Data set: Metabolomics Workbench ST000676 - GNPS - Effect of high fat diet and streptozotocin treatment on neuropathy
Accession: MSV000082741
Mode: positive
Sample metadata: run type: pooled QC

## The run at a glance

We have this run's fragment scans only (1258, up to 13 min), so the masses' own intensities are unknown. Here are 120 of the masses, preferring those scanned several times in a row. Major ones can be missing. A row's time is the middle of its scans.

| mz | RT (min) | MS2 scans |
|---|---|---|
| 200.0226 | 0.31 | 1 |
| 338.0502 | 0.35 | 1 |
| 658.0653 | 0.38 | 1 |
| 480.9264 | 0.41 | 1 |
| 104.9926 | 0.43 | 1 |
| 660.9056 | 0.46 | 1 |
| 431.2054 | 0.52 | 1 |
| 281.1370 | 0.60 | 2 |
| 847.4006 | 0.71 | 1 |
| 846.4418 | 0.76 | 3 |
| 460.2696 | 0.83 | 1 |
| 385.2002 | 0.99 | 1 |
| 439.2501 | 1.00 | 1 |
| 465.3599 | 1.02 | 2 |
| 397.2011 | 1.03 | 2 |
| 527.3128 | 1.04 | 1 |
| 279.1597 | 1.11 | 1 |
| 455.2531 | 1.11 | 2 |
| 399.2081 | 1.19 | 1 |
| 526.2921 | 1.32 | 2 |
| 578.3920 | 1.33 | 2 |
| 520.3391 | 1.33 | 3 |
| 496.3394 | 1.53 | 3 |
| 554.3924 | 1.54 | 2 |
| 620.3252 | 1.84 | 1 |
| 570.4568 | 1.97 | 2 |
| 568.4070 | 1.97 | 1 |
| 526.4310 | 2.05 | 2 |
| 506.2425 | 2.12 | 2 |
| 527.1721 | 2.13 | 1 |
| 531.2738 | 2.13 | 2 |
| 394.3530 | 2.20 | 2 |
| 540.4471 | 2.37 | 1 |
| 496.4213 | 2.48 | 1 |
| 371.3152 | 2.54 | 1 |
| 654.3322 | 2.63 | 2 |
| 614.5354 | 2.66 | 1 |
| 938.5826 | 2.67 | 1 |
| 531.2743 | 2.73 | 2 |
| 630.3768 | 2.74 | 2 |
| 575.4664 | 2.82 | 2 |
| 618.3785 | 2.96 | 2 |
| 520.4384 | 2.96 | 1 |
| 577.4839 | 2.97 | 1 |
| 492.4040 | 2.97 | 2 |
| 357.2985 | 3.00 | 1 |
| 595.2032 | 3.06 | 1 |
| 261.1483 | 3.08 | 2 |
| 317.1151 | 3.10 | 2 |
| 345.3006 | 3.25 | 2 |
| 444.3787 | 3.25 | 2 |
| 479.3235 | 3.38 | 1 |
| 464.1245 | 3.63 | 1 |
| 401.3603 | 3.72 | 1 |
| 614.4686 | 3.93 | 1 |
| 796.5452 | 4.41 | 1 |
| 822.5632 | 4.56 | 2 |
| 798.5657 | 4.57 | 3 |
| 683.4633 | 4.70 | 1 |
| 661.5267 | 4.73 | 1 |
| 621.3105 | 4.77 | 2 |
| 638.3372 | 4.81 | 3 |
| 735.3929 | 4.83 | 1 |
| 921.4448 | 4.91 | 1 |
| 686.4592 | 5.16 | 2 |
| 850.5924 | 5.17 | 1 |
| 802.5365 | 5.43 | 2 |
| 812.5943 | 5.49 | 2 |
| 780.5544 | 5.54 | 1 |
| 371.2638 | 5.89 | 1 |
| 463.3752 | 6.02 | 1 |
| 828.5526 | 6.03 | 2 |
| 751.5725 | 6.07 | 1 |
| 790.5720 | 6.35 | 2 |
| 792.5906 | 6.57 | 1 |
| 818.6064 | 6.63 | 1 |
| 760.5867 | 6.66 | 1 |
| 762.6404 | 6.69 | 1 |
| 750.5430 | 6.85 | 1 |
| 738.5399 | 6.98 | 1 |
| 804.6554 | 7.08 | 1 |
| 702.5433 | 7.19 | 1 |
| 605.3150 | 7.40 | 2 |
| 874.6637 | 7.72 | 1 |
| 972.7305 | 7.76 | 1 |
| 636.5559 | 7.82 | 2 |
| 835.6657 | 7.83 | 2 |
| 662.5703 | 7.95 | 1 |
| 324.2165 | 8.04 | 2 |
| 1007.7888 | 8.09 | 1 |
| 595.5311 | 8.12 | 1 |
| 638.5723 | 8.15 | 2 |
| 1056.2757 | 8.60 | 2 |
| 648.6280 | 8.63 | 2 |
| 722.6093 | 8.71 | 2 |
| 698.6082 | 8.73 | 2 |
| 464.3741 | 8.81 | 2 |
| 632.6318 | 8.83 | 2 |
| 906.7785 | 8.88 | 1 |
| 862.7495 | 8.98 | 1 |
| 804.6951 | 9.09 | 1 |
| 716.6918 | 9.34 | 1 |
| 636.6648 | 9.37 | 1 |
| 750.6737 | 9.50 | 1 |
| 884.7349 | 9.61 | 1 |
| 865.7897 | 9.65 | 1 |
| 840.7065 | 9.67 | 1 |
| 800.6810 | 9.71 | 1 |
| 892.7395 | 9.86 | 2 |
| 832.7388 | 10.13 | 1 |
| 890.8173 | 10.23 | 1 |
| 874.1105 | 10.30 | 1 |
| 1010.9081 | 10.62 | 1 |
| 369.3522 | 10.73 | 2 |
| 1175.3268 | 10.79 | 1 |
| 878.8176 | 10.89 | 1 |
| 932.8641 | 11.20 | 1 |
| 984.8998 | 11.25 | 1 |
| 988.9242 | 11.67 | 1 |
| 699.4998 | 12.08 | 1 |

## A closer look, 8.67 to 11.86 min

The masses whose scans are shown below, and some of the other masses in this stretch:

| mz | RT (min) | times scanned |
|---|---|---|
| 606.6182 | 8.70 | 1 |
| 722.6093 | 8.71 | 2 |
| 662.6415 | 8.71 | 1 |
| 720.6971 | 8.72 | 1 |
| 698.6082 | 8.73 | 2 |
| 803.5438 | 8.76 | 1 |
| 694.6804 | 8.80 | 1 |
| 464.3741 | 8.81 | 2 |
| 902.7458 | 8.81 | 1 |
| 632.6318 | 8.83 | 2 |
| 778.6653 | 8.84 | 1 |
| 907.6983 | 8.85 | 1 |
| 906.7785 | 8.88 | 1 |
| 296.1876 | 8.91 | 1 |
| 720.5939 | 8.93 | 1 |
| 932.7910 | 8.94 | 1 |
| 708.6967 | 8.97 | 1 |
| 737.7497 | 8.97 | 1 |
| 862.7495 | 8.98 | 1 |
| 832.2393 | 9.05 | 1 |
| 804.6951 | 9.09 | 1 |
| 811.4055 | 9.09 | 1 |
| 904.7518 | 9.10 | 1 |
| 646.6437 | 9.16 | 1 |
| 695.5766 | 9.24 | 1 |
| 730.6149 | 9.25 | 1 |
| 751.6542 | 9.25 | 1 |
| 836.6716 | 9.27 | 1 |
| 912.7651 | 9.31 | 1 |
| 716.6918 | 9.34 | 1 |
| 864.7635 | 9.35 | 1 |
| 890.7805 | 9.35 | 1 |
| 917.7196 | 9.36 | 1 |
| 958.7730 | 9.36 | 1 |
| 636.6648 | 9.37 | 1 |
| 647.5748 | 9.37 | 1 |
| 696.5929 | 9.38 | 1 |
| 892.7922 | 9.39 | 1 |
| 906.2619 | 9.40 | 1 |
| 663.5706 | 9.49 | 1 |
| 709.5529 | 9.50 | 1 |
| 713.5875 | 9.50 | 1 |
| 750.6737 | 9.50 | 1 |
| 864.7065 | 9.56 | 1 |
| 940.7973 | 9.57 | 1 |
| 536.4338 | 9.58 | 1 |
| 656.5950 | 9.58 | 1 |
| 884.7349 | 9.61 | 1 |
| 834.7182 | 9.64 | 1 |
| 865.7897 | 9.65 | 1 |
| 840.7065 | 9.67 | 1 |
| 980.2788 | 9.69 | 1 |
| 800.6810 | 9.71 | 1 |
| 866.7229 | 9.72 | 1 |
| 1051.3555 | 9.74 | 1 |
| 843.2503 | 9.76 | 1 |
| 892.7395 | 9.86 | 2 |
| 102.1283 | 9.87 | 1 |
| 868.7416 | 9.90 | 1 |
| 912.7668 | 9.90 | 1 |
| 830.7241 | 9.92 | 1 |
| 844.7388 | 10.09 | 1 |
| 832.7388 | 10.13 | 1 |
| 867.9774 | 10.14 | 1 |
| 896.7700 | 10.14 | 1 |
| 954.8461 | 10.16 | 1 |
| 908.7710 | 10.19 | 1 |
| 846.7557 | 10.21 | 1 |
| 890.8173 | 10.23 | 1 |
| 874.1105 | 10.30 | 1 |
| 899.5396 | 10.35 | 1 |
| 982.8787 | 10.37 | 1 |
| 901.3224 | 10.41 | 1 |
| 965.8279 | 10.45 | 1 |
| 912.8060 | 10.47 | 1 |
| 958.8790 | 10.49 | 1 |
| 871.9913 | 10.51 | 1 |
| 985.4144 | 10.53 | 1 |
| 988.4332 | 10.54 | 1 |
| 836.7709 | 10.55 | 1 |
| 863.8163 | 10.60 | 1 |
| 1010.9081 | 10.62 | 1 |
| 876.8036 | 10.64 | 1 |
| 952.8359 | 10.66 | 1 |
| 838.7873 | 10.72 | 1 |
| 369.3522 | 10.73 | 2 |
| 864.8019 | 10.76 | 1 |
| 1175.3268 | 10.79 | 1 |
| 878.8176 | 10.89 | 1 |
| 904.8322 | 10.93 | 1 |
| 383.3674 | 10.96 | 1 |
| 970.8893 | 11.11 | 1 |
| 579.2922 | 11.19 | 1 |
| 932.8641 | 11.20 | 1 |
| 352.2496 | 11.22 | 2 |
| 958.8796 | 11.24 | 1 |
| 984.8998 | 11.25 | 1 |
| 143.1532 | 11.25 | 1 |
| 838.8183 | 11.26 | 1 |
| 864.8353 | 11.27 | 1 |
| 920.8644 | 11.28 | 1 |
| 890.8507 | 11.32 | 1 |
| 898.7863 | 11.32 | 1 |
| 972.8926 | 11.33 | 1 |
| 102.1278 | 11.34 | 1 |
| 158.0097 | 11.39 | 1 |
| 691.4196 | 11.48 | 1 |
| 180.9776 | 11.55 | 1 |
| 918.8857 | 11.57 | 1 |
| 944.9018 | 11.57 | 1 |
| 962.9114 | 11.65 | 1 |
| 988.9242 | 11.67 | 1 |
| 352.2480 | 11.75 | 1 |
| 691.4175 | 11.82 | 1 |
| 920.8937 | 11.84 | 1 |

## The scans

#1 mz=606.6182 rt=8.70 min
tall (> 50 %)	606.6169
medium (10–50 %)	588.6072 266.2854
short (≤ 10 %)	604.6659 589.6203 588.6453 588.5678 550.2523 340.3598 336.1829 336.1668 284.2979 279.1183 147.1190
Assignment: Tentatively the lipid Cer 40:0;O2 (C40H81NO3, [M+H-H2O]+). Another ion of the same compound would help confirm this. Confidence 0.52.
Assigned peaks: 606.6169 = C40H80NO2+ (precursor); 588.6072 = C40H78NO+ (H2O lost); 266.2854 = C18H36N+

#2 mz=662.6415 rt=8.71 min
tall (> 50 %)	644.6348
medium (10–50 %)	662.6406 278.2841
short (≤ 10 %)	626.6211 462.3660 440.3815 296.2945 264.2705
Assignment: Likely formula C43H83NO3 ([M+H]+, ion C43H84NO3+). A better scan would help confirm this. Confidence 0.74.
Assigned peaks: 662.6406 = C43H84NO3+ (precursor); 644.6348 = C43H82NO2+ (H2O lost); 626.6211 = C43H80NO+ (2 H2O lost); 278.2841 = C19H36N+

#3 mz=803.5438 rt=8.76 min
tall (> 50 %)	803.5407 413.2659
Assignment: Ion formula probably C48H76NaO8+. Confidence 0.74.

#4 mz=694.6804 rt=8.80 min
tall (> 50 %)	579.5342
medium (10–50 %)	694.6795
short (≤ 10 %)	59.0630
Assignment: Reads as inorganic or metal-containing ion. Confidence 0.80.

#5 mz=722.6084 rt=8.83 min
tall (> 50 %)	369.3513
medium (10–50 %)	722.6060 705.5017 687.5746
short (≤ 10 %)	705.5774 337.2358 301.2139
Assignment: Likely the lipid CE 20:4;O2 (C47H76O4, [M+NH4]+). Confidence 0.87.
Assigned peaks: 722.6060 = C47H80NO4+ (precursor); 687.5746 = C47H75O3+ (H2O + NH3 lost); 369.3513 = C27H45+

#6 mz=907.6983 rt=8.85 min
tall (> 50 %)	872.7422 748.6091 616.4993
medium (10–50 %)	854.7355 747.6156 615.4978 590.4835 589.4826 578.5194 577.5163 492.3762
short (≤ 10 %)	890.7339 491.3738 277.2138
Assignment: Composition C55H96NaO8+; not identified further. Another ion of the same compound would help confirm this.

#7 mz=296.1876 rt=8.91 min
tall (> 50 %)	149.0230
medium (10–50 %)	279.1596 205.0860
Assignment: Likely Dibutyl phthalate, CCCCOC(=O)c1ccccc1C(=O)OCCCC or a close isomer (C16H22O4, [M+NH4]+). Confidence 0.90. Class: Benzene and substituted derivatives.
Assigned peaks: 279.1596 = C16H23O4+ (NH3 lost); 149.0230 = C8H5O3+
Possible structures for C16H22O4 [M+NH4]+ (probability): Dibutyl phthalate, CCCCOC(=O)c1ccccc1C(=O)OCCCC: 0.45; Diisobutyl phthalate, CC(C)COC(=O)c1ccccc1C(=O)OCC(C)C: 0.03; none of these: 0.52

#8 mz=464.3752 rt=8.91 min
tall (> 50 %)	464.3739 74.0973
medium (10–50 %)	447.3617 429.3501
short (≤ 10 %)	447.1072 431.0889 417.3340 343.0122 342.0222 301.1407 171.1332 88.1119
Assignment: Ion formula probably C28H50NO4+. Confidence 0.74. Class: Steroids and steroid derivatives. A better scan would help confirm this.
Assigned peaks: 464.3739 = C28H50NO4+ (precursor); 74.0973 = C4H12N+

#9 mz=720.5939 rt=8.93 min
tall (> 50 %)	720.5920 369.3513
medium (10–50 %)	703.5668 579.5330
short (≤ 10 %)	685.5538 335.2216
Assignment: [M+NH4]+ of C47H74O4; best candidate, uncertain: CCCCCC(O)C=CC1C(=O)C=CC1CC=CCCCC(=O)OC1CCC2(C)C(=CCC3C2CCC2(C)C(C(C)CCCC(C)C)CCC32)C1. Confidence 0.60. Class: Steroids and steroid derivatives.
Assigned peaks: 720.5920 = C47H78NO4+ (precursor); 703.5668 = C47H75O4+ (NH3 lost); 579.5330 = C37H71O4+; 369.3513 = C27H45+; 335.2216 = C20H31O4+
Possible structures for C47H74O4 [M+NH4]+ (probability): CCCCCC(O)C=CC1C(=O)C=CC1CC=CCCCC(=O)OC1CCC2(C)C(=CCC3C2CCC2(C)C(C(C)CCCC(C)C)CCC32)C1: 0.60; none of these: 0.40

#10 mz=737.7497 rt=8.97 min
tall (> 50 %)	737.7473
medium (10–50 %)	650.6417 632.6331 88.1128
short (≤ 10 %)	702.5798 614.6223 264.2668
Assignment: By mass alone: 88.1128 C5H14N+. Ranked ion formulas (unconfirmed): C47H97N2O3+, score 0.45.

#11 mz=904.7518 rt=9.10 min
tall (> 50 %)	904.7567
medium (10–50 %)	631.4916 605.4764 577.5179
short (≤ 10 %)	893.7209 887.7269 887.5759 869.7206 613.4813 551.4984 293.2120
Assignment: Ion formula probably C55H102NO8+.
Assigned peaks: 904.7567 = C55H102NO8+ (precursor); 887.7269 = C55H99O8+ (NH3 lost); 869.7206 = C55H97O7+ (H2O + NH3 lost); 631.4916 = C39H67O6+; 605.4764 = C37H65O6+; 577.5179 = C37H69O4+; 293.2120 = C18H29O3+

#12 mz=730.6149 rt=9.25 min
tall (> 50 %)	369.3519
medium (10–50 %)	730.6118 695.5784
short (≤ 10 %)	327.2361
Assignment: Likely the lipid CE 22:6;O (C49H76O3, [M+NH4]+). Confidence 0.85.
Assigned peaks: 730.6118 = C49H80NO3+ (precursor); 695.5784 = C49H75O2+ (H2O + NH3 lost); 369.3519 = C27H45+

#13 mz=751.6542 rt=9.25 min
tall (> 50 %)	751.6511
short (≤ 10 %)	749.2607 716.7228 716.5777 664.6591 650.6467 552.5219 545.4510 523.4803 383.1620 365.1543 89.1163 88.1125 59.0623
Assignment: Composition C45H87N2O6+; not identified further. Another ion of the same compound would help confirm this.

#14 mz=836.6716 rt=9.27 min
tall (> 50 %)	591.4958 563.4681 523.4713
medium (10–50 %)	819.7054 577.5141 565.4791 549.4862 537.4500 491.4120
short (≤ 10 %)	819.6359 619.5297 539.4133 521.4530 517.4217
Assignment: Ion formula probably C53H90NO6+.
Assigned peaks: 619.5297 = C39H71O5+; 591.4958 = C37H67O5+; 565.4791 = C35H65O5+; 563.4681 = C35H63O5+; 549.4862 = C35H65O4+; 537.4500 = C33H61O5+; 523.4713 = C33H63O4+; 521.4530 = C33H61O4+; 517.4217 = C33H57O4+

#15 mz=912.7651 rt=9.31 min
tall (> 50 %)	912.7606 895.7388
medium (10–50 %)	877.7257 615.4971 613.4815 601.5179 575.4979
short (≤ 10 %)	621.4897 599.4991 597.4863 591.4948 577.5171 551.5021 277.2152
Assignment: Ion formula probably C57H102NO7+.
Assigned peaks: 912.7606 = C57H102NO7+ (precursor); 895.7388 = C57H99O7+ (NH3 lost); 877.7257 = C57H97O6+ (H2O + NH3 lost); 615.4971 = C39H67O5+; 613.4815 = C39H65O5+; 601.5179 = C39H69O4+; 599.4991 = C39H67O4+; 597.4863 = C39H65O4+; 591.4948 = C37H67O5+; 577.5171 = C37H69O4+; 551.5021 = C35H67O4+; 277.2152 = C18H29O2+

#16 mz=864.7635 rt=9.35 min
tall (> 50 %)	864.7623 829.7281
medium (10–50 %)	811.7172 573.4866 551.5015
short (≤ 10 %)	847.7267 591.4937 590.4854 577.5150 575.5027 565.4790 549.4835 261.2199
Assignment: Likely formula C53H98O7 ([M+NH4]+, ion C53H102NO7+). Confidence 0.81. Class: Glycerolipids.
Assigned peaks: 864.7623 = C53H102NO7+ (precursor); 829.7281 = C53H97O6+ (H2O + NH3 lost); 811.7172 = C53H95O5+ (2 H2O + NH3 lost); 577.5150 = C37H69O4+; 575.5027 = C37H67O4+; 565.4790 = C35H65O5+; 551.5015 = C35H67O4+; 261.2199 = C18H29O+

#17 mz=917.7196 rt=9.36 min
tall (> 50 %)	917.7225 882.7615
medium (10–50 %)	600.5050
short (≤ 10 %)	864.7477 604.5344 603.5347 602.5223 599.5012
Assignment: Composition C57H98NaO7+; not identified further. Another ion of the same compound would help confirm this.

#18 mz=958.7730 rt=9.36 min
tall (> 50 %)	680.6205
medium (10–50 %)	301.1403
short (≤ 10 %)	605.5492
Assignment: Ion formula probably C56H105NNaO9+. Another ion of the same compound would help confirm this. Confidence 0.61.
Assigned peaks: 301.1403 = C16H22NaO4+

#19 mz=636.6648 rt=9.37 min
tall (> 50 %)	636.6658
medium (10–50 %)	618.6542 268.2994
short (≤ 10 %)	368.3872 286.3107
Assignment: Tentatively N-[(2S,3R)-3-hydroxyoctadecan-2-yl]tetracosanamide, CCCCCCCCCCCCCCCCCCCCCCCC(=O)NC(C)C(O)CCCCCCCCCCCCCCC or a related isomer (C42H85NO2, [M+H]+). Confidence 0.53.
Assigned peaks: 618.6542 = C42H84NO+ (H2O lost); 368.3872 = C24H50NO+; 286.3107 = C18H40NO+; 268.2994 = C18H38N+

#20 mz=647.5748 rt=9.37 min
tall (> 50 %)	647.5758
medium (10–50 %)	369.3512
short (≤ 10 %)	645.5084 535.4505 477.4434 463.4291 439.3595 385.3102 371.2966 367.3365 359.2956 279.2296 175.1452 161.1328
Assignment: Tentatively the lipid CE 18:3 (C45H74O2, [M+H]+). Confidence 0.52.
Assigned peaks: 647.5758 = C45H75O2+ (precursor); 463.4291 = C34H55+; 439.3595 = C30H47O2+; 385.3102 = C26H41O2+; 371.2966 = C25H39O2+; 369.3512 = C27H45+; 367.3365 = C27H43+; 359.2956 = C24H39O2+; 161.1328 = C12H17+

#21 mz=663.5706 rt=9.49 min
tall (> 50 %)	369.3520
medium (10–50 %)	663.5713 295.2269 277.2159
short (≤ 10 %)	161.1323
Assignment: Likely formula C45H74O3 ([M+H]+, ion C45H75O3+). Confidence 1.00. Class: Steroids and steroid derivatives.
Assigned peaks: 663.5713 = C45H75O3+ (precursor); 369.3520 = C27H45+; 295.2269 = C18H31O3+; 277.2159 = C18H29O2+
Possible structures for C45H74O3 [M+H]+ (probability): CCCCCc1oc(CCCCCCC(=O)OC2CCC3(C)C(=CCC4C3CCC3(C)C(C(C)CCCC(C)C)CCC43)C2)c(C)c1C: 0.14; none of these: 0.86

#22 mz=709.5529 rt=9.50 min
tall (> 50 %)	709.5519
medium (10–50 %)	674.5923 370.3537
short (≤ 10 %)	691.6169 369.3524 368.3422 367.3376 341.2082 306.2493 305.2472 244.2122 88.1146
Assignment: Composition C47H74NaO3+; not identified further. Another ion of the same compound would help confirm this.

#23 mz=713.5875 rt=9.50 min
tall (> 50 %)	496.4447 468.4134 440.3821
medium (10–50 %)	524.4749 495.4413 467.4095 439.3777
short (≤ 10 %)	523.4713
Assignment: Ion formula probably C47H78NaO3+. Another ion of the same compound would help confirm this. Some main peaks are unassigned, so the spectrum may be mixed.

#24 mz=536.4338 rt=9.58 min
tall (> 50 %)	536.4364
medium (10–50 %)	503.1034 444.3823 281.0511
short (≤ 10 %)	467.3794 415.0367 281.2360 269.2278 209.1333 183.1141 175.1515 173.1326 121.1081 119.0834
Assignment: By mass alone: 173.1326 C13H17+.

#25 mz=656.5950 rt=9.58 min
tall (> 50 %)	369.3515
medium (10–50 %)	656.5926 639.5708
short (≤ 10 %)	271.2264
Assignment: Likely formula C43H74O3 ([M+NH4]+, ion C43H78NO3+). Confidence 0.76. Class: Steroids and steroid derivatives.
Assigned peaks: 656.5926 = C43H78NO3+ (precursor); 639.5708 = C43H75O3+ (NH3 lost); 369.3515 = C27H45+; 271.2264 = C16H31O3+

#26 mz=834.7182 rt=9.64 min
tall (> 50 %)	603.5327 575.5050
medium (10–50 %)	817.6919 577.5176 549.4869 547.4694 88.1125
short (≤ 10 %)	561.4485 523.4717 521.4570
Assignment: Precursor loses NH3 to 817.6919. By mass alone: 88.1125 C5H14N+.

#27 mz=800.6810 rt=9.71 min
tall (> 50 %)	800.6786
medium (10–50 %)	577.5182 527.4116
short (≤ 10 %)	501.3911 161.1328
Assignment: Ion formula probably C50H90NO6+.
Assigned peaks: 800.6786 = C50H90NO6+ (precursor); 577.5182 = C37H69O4+; 527.4116 = C34H55O4+; 501.3911 = C32H53O4+; 161.1328 = C12H17+

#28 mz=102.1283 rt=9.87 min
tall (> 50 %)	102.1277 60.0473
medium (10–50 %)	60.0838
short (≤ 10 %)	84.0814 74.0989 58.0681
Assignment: Ion formula probably C6H16N+. Some main peaks are unassigned, so the spectrum may be mixed.

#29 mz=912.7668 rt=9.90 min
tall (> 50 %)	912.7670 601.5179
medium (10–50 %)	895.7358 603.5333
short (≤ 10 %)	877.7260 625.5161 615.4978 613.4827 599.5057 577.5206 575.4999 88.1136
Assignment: Ion formula probably C57H102NO7+.
Assigned peaks: 912.7670 = C57H102NO7+ (precursor); 895.7358 = C57H99O7+ (NH3 lost); 625.5161 = C41H69O4+; 613.4827 = C39H65O5+; 603.5333 = C39H71O4+; 601.5179 = C39H69O4+; 599.5057 = C39H67O4+; 577.5206 = C37H69O4+

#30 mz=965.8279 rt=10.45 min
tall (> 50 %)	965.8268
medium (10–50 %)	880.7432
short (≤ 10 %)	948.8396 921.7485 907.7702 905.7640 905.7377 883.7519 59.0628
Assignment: Ion formula probably C61H109N2O6+. Another ion of the same compound would help confirm this. Confidence 0.82.
Assigned peaks: 965.8268 = C61H109N2O6+ (precursor); 880.7432 = C56H98NO6+ (C5H11N lost)

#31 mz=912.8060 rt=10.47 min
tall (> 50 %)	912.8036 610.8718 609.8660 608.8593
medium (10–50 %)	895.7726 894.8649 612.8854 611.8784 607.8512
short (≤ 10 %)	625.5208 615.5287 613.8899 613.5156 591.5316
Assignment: Ion formula probably C58H106NO6+. A better scan would help confirm this. Some main peaks are unassigned, so the spectrum may be mixed.

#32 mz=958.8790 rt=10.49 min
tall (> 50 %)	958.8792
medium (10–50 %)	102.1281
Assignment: Ion formula probably C61H116NO6+. A better scan would help confirm this. Confidence 0.72.

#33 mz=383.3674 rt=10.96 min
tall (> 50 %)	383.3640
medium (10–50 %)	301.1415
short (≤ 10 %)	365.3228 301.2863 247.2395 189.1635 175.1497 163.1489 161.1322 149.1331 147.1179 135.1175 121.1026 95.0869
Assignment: By mass alone: 163.1489 C12H19+, 161.1322 C12H17+, 149.1331 C11H17+, 147.1179 C11H15+, 135.1175 C10H15+.

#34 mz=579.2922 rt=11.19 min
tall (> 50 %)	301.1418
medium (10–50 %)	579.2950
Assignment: Ion formula probably C32H44NaO8+. A better scan would help confirm this. Confidence 0.89.

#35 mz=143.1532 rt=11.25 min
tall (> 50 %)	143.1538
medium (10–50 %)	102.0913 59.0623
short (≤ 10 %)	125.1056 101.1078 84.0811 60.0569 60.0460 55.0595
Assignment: Likely formula C8H18N2 ([M+H]+, ion C8H19N2+).

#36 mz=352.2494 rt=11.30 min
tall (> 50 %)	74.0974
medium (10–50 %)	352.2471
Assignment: Composition C20H34NO4+; not identified further. A better scan would help confirm this. Confidence 0.92.
Assigned peaks: 352.2471 = C20H34NO4+ (precursor); 74.0974 = C4H12N+

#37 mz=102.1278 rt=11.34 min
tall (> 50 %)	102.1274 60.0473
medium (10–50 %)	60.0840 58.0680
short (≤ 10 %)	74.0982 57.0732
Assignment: Ion formula probably C6H16N+. Some main peaks are unassigned, so the spectrum may be mixed.

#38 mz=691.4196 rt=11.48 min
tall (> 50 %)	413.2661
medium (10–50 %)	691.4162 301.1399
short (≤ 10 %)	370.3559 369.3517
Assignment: Ion formula probably C40H60NaO8+. Confidence 0.68.
Assigned peaks: 691.4162 = C40H60NaO8+ (precursor); 369.3517 = C27H45+; 301.1399 = C16H22NaO4+

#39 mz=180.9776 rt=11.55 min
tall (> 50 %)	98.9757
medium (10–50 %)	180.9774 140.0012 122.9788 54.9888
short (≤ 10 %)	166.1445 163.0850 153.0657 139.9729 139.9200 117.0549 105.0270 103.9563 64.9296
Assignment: Reads as inorganic or metal-containing ion. Confidence 0.80.

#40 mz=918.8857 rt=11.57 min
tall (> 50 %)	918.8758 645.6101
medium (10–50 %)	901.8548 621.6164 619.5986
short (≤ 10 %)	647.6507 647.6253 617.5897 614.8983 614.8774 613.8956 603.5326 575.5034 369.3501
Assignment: Precursor loses NH3 to 901.8548. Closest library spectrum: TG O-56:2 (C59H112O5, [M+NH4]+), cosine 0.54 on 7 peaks; too weak to name it.

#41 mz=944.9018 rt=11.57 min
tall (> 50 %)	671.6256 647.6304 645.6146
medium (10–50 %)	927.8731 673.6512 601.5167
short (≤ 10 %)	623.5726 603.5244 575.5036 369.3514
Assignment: Ion formula probably C61H118NO5+.
Assigned peaks: 927.8731 = C61H115O5+ (NH3 lost); 673.6512 = C45H85O3+; 647.6304 = C43H83O3+; 645.6146 = C43H81O3+; 575.5036 = C37H67O4+; 369.3514 = C27H45+

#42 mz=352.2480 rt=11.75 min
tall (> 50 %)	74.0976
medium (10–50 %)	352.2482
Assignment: Composition C20H34NO4+; not identified further. A better scan would help confirm this.

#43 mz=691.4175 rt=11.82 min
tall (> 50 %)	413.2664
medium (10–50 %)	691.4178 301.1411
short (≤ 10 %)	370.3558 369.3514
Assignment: Ion formula probably C40H60NaO8+. Confidence 0.68.
Assigned peaks: 691.4178 = C40H60NaO8+ (precursor); 301.1411 = C16H22NaO4+

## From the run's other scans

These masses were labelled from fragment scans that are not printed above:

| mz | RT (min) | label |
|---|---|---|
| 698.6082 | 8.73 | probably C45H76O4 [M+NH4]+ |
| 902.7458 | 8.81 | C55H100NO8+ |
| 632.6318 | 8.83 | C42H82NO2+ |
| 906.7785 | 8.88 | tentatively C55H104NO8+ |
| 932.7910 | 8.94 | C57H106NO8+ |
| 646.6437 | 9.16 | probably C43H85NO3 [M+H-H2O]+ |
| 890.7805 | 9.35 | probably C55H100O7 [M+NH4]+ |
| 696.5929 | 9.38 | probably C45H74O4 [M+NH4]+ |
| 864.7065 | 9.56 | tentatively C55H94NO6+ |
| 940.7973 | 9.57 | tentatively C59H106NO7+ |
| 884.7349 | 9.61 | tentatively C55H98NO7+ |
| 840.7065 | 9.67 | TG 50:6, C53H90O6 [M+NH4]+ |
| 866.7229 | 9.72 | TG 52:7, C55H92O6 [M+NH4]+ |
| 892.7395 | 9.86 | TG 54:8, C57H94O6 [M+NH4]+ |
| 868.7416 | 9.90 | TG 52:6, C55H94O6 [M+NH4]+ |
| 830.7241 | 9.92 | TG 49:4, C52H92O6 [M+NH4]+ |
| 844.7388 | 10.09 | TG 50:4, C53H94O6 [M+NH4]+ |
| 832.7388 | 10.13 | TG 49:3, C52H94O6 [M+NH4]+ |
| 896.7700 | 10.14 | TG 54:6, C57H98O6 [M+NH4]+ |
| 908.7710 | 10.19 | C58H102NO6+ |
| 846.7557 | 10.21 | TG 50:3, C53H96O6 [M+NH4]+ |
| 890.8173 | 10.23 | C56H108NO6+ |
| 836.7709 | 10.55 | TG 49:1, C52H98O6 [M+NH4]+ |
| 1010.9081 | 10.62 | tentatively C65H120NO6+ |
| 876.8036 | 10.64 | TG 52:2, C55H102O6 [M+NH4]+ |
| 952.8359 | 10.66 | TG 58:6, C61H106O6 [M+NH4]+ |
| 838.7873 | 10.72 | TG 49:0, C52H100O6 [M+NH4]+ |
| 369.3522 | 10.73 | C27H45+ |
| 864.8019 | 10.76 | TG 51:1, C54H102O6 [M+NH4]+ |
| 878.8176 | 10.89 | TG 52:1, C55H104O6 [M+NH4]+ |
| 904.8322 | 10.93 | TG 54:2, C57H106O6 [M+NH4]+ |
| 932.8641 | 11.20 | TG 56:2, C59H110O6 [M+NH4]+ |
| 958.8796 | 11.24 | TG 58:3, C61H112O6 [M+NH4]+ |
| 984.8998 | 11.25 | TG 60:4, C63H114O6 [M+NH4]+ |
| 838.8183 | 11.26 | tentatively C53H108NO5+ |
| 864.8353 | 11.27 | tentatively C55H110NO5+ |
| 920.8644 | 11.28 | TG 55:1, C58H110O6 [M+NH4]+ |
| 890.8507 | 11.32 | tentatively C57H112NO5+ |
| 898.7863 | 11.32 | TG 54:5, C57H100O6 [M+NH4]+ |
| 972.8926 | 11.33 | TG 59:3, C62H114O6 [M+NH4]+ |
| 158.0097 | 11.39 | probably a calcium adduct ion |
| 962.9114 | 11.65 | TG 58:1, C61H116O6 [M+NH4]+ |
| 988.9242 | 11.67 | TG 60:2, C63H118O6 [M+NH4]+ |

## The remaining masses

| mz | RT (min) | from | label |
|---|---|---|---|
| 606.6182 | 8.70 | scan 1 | tentatively Cer 40:0;O2, C40H81NO3 [M+H-H2O]+ |
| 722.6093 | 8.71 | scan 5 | likely CE 20:4;O2, C47H76O4 [M+NH4]+ |
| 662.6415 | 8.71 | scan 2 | probably C43H83NO3 [M+H]+ |
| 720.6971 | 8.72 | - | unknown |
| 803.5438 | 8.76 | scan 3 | tentatively C48H76NaO8+ |
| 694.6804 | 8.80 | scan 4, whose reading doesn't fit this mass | unknown |
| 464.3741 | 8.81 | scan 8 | tentatively C28H50NO4+ |
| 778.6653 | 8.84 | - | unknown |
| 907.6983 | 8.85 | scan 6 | probably C55H96NaO8+ |
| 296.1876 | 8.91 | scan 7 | likely Dibutyl phthalate or an isomer, C16H22O4 [M+NH4]+, usually a lab contaminant |
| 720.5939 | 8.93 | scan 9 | tentatively CCCCCC(O)C=CC1C(=O)C=CC1CC=CCCCC(=O)OC1CCC2(C)C(=CCC3C2CCC2(C)C(C(C)CCCC(C)C)CCC32)C1, C47H74O4 [M+NH4]+ |
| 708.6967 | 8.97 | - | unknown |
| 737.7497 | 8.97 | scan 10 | unknown |
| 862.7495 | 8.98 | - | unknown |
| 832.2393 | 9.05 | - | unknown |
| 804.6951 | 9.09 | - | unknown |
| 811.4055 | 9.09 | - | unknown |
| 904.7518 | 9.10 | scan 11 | tentatively C55H102NO8+ |
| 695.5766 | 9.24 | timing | probably [M+H-H2O]+ of the molecule that gives 730.6149 (likely CE 22:6;O) |
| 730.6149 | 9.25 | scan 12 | likely CE 22:6;O, C49H76O3 [M+NH4]+ |
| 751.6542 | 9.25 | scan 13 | probably C45H87N2O6+ |
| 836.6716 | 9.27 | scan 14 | tentatively C53H90NO6+ |
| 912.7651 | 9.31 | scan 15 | tentatively C57H102NO7+ |
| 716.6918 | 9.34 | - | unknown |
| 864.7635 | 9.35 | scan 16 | probably C53H98O7 [M+NH4]+ |
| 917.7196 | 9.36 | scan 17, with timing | probably C57H98NaO7+, though it may just be [M+2Na-H]+ of the molecule that gives 890.7805 (C55H100O7) |
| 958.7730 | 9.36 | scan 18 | tentatively C56H105NNaO9+ |
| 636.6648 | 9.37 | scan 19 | tentatively N-[(2S,3R)-3-hydroxyoctadecan-2-yl]tetracosanamide or an isomer, C42H85NO2 [M+H]+ |
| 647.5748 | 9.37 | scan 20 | tentatively CE 18:3, C45H74O2 [M+H]+ |
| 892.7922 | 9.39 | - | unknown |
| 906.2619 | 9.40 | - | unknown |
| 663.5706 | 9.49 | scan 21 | probably C45H74O3 [M+H]+ |
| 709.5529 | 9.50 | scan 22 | probably C47H74NaO3+ |
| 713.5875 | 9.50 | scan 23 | tentatively C47H78NaO3+ (the spectrum may be mixed) |
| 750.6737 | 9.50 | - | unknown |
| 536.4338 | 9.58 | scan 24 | unknown |
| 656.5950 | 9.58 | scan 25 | probably C43H74O3 [M+NH4]+ |
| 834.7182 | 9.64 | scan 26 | unknown |
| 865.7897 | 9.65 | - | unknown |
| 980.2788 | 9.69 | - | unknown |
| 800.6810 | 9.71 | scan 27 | tentatively C50H90NO6+ |
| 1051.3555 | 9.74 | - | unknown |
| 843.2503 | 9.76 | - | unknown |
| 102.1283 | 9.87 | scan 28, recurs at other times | tentatively C6H16N+ (the spectrum may be mixed) (perhaps background, or a peak's tail) |
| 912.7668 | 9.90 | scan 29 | tentatively C57H102NO7+ |
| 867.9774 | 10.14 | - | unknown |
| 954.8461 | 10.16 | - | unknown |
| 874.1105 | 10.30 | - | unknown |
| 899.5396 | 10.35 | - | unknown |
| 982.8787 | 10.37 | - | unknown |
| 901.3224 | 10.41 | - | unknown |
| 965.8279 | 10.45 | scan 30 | tentatively C61H109N2O6+ |
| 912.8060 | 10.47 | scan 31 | tentatively C58H106NO6+ (the spectrum may be mixed) |
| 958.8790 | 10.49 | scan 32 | tentatively C61H116NO6+ |
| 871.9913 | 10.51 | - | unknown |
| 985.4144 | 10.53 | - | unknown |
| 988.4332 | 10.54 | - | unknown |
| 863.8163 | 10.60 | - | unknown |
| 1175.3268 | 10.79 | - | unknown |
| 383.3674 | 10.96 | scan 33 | unknown |
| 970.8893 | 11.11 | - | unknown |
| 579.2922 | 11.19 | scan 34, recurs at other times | tentatively C32H44NaO8+ (perhaps background, or a peak's tail) |
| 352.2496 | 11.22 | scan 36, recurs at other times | probably C20H34NO4+ (perhaps background, or a peak's tail) |
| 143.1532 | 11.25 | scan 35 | probably C8H18N2 [M+H]+ |
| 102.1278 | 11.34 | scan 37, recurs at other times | tentatively C6H16N+ (the spectrum may be mixed) (perhaps background, or a peak's tail) |
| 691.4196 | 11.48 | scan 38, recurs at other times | tentatively C40H60NaO8+ (perhaps background, or a peak's tail) |
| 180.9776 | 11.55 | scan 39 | probably an inorganic or metal-containing ion |
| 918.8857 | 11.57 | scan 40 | unknown |
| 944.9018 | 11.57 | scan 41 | tentatively C61H118NO5+ |
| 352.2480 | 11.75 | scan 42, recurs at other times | probably C20H34NO4+ (perhaps background, or a peak's tail) |
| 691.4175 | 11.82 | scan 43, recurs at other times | tentatively C40H60NaO8+ (perhaps background, or a peak's tail) |
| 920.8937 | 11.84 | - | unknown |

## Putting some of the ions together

- At 9.25 min, 2 masses probably come from one molecule, likely CE 22:6;O (C49H76O3): 730.6149 [M+NH4]+ and 695.5766 [M+H-H2O]+.